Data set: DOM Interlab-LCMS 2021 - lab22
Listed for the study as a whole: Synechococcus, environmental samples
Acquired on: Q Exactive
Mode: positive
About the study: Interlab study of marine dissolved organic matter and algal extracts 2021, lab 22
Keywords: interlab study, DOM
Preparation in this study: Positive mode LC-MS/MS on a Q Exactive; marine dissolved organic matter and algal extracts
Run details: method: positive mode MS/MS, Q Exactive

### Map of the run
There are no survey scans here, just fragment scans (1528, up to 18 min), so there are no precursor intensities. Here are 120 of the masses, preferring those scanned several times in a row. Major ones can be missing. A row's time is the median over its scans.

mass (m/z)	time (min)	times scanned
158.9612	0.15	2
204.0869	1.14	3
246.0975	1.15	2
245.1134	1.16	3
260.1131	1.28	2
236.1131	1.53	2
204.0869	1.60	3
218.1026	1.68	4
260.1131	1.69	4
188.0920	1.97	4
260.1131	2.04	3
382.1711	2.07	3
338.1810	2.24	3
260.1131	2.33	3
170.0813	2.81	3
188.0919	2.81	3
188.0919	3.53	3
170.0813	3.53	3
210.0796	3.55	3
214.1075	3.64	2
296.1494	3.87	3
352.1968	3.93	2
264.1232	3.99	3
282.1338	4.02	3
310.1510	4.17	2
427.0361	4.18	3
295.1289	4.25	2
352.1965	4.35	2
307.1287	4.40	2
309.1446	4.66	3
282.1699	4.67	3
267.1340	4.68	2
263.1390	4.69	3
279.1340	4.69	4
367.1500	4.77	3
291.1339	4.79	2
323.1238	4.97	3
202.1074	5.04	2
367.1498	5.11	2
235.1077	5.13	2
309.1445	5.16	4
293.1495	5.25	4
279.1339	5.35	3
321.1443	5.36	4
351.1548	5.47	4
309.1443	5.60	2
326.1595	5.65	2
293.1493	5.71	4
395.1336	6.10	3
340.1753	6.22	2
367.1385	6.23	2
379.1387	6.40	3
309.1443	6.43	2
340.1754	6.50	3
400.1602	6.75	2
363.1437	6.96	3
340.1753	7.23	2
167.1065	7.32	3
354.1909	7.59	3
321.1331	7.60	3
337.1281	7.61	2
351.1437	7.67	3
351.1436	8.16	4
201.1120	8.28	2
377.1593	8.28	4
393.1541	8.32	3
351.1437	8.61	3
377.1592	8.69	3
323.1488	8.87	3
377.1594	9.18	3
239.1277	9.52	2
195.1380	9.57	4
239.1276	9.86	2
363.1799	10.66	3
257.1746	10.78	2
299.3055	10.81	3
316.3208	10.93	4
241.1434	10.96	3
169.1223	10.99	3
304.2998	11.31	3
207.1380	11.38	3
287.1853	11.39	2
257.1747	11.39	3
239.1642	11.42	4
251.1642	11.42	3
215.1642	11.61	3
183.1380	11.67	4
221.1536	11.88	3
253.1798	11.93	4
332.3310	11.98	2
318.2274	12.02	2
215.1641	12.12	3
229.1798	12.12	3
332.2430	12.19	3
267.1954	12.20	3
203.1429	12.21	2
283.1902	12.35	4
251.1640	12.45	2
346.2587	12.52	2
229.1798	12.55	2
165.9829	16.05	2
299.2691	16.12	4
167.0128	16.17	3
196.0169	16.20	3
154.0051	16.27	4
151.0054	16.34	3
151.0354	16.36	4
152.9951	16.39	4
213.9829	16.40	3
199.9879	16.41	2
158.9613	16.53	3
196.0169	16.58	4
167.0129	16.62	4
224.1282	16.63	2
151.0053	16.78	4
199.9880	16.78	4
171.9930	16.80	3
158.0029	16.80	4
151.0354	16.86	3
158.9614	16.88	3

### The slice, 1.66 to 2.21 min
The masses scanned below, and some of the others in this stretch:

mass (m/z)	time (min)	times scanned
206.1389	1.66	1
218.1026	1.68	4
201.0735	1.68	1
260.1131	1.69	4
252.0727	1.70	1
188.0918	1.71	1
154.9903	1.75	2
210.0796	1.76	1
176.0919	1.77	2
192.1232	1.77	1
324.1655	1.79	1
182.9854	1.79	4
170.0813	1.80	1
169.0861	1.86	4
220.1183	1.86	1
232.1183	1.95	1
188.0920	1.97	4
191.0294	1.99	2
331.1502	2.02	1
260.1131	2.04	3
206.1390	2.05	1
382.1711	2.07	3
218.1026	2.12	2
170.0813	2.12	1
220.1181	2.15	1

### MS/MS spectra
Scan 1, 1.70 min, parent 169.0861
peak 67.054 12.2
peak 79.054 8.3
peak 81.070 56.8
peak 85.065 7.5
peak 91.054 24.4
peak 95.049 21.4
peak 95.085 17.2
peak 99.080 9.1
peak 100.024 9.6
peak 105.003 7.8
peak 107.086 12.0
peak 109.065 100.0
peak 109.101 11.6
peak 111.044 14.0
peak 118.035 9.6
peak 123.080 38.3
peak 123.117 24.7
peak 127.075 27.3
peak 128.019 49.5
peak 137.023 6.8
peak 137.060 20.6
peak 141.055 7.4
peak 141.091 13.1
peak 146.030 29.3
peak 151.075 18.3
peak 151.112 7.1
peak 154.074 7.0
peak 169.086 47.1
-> Composition C9H13O3+; not identified further. Confidence 1.00.

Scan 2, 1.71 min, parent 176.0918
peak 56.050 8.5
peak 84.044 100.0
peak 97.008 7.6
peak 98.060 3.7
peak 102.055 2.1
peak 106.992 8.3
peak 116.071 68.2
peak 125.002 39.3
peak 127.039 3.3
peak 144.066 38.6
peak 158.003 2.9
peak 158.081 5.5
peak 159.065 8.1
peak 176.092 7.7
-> Precursor loses CH4O to 144.066, C2H4O2 to 116.071. Tentatively dimethyl 2-aminopentanedioate, COC(=O)CCC(N)C(=O)OC (C7H13NO4, [M+H]+). Confidence 0.68.
Chance of each structure for C7H13NO4 [M+H]+: dimethyl 2-aminopentanedioate, COC(=O)CCC(N)C(=O)OC (0.68); none of these (0.32)

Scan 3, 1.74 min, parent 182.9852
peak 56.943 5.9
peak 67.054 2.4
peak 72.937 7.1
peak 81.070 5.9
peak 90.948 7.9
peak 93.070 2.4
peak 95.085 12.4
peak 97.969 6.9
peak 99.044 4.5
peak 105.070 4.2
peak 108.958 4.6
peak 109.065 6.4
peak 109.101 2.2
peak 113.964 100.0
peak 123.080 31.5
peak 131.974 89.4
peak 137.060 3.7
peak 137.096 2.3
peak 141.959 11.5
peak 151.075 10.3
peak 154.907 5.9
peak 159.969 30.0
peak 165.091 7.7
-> Likely inorganic or metal-containing ion. A better scan would help confirm this. Confidence 0.78.

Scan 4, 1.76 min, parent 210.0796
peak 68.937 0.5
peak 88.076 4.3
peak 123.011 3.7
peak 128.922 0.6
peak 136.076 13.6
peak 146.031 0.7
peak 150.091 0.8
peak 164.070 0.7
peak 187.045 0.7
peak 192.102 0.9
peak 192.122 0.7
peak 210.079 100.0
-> Fragments with one fitting formula: 88.076 C4H10NO+.

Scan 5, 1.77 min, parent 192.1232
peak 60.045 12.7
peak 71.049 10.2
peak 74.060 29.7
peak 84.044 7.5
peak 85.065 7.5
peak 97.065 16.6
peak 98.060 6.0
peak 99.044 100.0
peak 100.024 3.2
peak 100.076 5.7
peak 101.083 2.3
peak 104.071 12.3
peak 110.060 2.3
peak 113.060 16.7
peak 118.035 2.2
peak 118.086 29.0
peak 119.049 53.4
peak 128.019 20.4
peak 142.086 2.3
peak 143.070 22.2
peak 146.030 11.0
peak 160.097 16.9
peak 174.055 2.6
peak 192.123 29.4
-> Composition C8H18NO4+; not identified further. Confidence 1.00.

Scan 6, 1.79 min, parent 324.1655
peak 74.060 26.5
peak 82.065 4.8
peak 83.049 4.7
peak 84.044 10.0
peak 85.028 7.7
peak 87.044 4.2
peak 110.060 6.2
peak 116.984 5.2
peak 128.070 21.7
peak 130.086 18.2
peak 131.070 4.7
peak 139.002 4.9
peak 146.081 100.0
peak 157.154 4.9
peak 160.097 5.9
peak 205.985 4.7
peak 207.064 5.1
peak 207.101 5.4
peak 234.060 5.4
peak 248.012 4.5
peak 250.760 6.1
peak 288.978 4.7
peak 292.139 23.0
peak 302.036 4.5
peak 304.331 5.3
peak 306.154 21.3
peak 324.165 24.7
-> Composition C13H26NO8+; not identified further. Confidence 0.99. Class: Organooxygen compounds.

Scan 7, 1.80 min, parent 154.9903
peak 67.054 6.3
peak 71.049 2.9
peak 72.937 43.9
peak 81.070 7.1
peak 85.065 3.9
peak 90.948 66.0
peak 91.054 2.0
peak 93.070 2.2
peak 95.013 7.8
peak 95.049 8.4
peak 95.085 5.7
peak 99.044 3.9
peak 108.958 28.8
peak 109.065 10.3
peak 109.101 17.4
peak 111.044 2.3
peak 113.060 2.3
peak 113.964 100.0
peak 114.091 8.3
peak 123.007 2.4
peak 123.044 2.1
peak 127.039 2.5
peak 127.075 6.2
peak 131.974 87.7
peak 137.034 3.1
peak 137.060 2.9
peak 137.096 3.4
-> Likely inorganic or metal-containing ion. Confidence 0.80.

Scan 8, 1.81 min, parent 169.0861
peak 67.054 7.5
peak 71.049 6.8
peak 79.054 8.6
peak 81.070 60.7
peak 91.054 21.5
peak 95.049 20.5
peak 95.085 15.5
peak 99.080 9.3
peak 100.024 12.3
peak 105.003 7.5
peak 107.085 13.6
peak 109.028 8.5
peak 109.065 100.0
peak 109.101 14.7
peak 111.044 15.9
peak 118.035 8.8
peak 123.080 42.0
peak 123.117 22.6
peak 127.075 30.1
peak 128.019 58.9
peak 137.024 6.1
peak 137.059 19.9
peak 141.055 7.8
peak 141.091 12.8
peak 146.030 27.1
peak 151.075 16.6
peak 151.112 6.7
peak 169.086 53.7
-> Composition C9H13O3+; not identified further. Confidence 1.00.

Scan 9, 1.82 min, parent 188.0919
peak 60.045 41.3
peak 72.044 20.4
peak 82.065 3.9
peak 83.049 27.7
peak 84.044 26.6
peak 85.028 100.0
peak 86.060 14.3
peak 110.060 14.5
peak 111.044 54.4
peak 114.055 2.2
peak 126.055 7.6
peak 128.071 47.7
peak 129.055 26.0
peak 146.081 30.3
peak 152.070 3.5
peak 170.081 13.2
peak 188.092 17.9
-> Composition C8H14NO4+; not identified further. Confidence 1.00. Class: Organooxygen compounds. May be an in-source fragment.

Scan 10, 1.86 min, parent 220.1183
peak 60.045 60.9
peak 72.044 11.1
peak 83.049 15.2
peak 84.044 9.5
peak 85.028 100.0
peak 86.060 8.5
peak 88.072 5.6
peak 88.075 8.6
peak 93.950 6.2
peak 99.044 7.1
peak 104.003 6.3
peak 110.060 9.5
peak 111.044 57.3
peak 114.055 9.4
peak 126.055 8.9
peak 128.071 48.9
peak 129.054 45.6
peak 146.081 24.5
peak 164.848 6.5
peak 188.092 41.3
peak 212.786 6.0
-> Ion C9H18NO5+, likely [M+H]+ of C9H17NO5; structure open. Confidence 0.96. Class: Organooxygen compounds.

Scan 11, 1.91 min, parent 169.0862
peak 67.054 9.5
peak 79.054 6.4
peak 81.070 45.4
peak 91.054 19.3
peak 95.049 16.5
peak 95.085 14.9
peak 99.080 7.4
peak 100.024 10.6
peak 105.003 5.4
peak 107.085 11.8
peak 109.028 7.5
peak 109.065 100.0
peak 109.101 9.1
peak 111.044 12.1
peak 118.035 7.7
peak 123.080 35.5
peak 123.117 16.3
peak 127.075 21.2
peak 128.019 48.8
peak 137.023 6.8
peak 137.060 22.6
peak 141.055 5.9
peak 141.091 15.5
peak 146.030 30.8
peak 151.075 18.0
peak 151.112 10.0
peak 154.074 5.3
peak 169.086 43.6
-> Composition C9H13O3+; not identified further. Confidence 1.00.

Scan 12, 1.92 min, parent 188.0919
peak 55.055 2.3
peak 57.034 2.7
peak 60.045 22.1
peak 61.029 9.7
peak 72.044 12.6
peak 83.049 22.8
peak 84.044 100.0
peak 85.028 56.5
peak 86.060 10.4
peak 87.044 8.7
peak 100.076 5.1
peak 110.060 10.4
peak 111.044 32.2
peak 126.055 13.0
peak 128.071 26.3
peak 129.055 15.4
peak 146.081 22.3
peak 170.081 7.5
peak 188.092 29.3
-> Composition C8H14NO4+; not identified further. May be an in-source fragment. Confidence 1.00.

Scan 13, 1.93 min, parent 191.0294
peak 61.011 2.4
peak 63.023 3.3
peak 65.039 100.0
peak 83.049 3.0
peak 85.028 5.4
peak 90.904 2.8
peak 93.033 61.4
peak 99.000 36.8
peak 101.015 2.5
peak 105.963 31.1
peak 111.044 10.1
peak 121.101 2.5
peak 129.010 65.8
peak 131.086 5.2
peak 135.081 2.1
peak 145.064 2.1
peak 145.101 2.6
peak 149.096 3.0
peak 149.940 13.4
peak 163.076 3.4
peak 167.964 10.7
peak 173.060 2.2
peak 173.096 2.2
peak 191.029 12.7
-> Fragments with one fitting formula: 111.044 C6H7O2+, 65.039 C5H5+. Ranked ion formulas (unconfirmed): C7H12O2PS+, score 0.10.

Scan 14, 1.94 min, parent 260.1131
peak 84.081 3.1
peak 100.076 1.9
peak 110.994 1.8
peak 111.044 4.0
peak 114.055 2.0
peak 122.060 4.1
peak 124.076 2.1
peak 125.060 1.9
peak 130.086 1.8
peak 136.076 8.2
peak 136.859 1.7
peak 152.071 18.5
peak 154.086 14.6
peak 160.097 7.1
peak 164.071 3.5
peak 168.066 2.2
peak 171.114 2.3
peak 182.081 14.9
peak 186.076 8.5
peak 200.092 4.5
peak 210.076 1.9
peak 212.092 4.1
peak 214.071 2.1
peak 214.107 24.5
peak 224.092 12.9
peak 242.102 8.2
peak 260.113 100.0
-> Ion C11H18NO6+, likely [M+H]+ of C11H17NO6; structure open. Confidence 0.94.

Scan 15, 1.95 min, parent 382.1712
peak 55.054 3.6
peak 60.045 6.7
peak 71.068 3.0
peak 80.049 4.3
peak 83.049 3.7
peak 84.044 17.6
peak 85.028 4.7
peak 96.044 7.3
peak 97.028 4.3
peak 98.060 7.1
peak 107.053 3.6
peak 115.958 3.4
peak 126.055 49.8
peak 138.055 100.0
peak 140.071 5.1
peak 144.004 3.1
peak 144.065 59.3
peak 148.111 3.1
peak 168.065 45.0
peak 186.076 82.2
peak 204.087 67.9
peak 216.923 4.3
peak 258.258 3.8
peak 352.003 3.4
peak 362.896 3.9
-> Ion C15H28NO10+, likely [M+H]+ of C15H27NO10; structure open. Confidence 0.98. Class: Organooxygen compounds.

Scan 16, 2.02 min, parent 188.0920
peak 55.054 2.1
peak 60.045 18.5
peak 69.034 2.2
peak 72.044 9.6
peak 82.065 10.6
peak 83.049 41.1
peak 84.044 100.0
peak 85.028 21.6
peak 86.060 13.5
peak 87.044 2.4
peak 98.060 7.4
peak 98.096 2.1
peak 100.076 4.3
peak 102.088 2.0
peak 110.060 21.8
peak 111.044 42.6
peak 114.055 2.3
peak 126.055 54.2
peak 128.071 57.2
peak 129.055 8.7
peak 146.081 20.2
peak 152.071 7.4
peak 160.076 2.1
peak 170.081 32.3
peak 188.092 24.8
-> Composition C8H14NO4+; not identified further. Confidence 1.00.

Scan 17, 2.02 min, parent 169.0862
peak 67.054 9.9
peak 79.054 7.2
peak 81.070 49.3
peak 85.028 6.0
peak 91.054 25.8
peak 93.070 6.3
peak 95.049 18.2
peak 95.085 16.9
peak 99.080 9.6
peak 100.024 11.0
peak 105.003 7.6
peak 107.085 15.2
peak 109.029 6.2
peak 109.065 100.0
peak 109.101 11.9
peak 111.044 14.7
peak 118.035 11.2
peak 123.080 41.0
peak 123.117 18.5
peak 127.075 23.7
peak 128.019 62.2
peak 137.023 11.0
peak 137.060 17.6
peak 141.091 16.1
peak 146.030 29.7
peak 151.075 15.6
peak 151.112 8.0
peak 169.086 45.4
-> Composition C9H13O3+; not identified further. Confidence 1.00.

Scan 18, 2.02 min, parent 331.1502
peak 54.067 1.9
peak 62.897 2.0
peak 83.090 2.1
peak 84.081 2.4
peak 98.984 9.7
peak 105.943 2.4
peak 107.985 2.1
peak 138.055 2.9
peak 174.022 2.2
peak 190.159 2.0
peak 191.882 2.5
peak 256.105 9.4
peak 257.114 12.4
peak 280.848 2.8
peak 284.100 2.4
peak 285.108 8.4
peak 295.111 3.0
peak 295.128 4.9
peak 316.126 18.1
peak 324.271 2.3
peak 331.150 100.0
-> Precursor loses 2 H2O to 295.128, C2H6O to 285.108. Ion C14H23N2O7+, likely [M+H]+ of C14H22N2O7; structure open. Confidence 0.92. Class: Carboxylic acids and derivatives. A better scan would help confirm this.

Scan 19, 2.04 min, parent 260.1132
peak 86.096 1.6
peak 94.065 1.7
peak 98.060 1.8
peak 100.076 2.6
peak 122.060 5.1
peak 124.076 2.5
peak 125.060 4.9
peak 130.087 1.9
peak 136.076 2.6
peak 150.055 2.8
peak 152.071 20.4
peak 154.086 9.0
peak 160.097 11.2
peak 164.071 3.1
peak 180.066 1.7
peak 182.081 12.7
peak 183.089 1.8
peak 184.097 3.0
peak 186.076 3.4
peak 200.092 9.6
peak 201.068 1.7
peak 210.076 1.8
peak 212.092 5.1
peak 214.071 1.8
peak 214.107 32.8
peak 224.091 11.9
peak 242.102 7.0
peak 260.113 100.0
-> Ion C11H18NO6+, likely [M+H]+ of C11H17NO6; structure open. Confidence 0.96.

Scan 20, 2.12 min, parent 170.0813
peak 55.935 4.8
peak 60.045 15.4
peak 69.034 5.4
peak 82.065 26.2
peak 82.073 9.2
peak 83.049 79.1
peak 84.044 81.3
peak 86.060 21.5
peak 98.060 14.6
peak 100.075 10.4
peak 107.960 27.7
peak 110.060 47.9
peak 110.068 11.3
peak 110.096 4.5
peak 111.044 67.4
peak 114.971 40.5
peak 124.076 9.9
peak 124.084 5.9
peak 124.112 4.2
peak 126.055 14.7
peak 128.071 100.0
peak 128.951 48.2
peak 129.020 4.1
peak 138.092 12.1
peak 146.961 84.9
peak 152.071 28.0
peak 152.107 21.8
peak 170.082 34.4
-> Composition C8H12NO3+; not identified further. May be an in-source fragment. Confidence 1.00.

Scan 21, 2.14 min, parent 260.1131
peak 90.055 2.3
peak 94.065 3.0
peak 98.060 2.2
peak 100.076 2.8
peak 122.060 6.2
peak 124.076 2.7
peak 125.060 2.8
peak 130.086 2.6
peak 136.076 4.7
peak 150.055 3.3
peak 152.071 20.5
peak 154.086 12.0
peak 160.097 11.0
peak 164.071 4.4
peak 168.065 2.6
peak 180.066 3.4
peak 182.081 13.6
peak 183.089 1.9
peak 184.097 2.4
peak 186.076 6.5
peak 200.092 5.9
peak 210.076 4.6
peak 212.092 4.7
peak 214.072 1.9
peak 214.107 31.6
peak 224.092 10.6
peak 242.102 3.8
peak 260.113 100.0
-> Ion C11H18NO6+, likely [M+H]+ of C11H17NO6; structure open. Confidence 0.97.

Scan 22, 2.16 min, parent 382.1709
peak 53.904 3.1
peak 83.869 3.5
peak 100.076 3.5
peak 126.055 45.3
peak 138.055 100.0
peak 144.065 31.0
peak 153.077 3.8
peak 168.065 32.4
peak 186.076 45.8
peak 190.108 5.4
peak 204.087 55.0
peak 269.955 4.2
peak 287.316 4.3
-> Ion C15H28NO10+, likely [M+H]+ of C15H27NO10; structure open. Confidence 0.97.

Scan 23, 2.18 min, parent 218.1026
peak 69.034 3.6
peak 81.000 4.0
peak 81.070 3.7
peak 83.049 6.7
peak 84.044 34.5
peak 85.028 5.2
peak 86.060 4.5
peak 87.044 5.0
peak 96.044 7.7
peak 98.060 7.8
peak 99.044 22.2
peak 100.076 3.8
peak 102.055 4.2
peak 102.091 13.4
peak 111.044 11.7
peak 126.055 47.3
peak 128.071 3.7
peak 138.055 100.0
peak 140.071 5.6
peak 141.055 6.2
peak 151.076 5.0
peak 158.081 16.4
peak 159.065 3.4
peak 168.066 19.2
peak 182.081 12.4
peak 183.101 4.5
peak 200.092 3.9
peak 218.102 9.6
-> Composition C9H16NO5+; not identified further. May be an in-source fragment. Confidence 1.00.

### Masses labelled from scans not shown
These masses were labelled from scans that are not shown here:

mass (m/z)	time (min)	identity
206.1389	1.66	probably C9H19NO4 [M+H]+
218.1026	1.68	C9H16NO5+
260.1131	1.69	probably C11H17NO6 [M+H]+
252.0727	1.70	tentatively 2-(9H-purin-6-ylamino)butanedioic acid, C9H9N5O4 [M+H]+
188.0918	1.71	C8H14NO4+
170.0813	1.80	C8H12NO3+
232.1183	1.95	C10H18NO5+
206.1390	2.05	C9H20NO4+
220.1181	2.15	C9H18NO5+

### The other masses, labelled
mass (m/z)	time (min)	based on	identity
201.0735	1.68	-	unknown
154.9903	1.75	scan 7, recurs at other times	probably an inorganic or metal-containing ion (perhaps background, or a peak's tail)
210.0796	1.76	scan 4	unknown
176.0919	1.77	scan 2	tentatively dimethyl 2-aminopentanedioate, C7H13NO4 [M+H]+
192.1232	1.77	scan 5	C8H18NO4+
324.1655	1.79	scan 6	C13H26NO8+
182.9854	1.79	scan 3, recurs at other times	probably an inorganic or metal-containing ion (perhaps background, or a peak's tail)
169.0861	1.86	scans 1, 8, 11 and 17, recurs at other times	C9H13O3+ (perhaps background, or a peak's tail)
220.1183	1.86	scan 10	probably C9H17NO5 [M+H]+
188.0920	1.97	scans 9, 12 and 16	C8H14NO4+
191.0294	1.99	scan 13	unknown
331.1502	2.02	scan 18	probably C14H22N2O7 [M+H]+
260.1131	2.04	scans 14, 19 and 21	probably C11H17NO6 [M+H]+
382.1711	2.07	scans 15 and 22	probably C15H27NO10 [M+H]+
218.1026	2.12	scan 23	C9H16NO5+
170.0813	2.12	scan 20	C8H12NO3+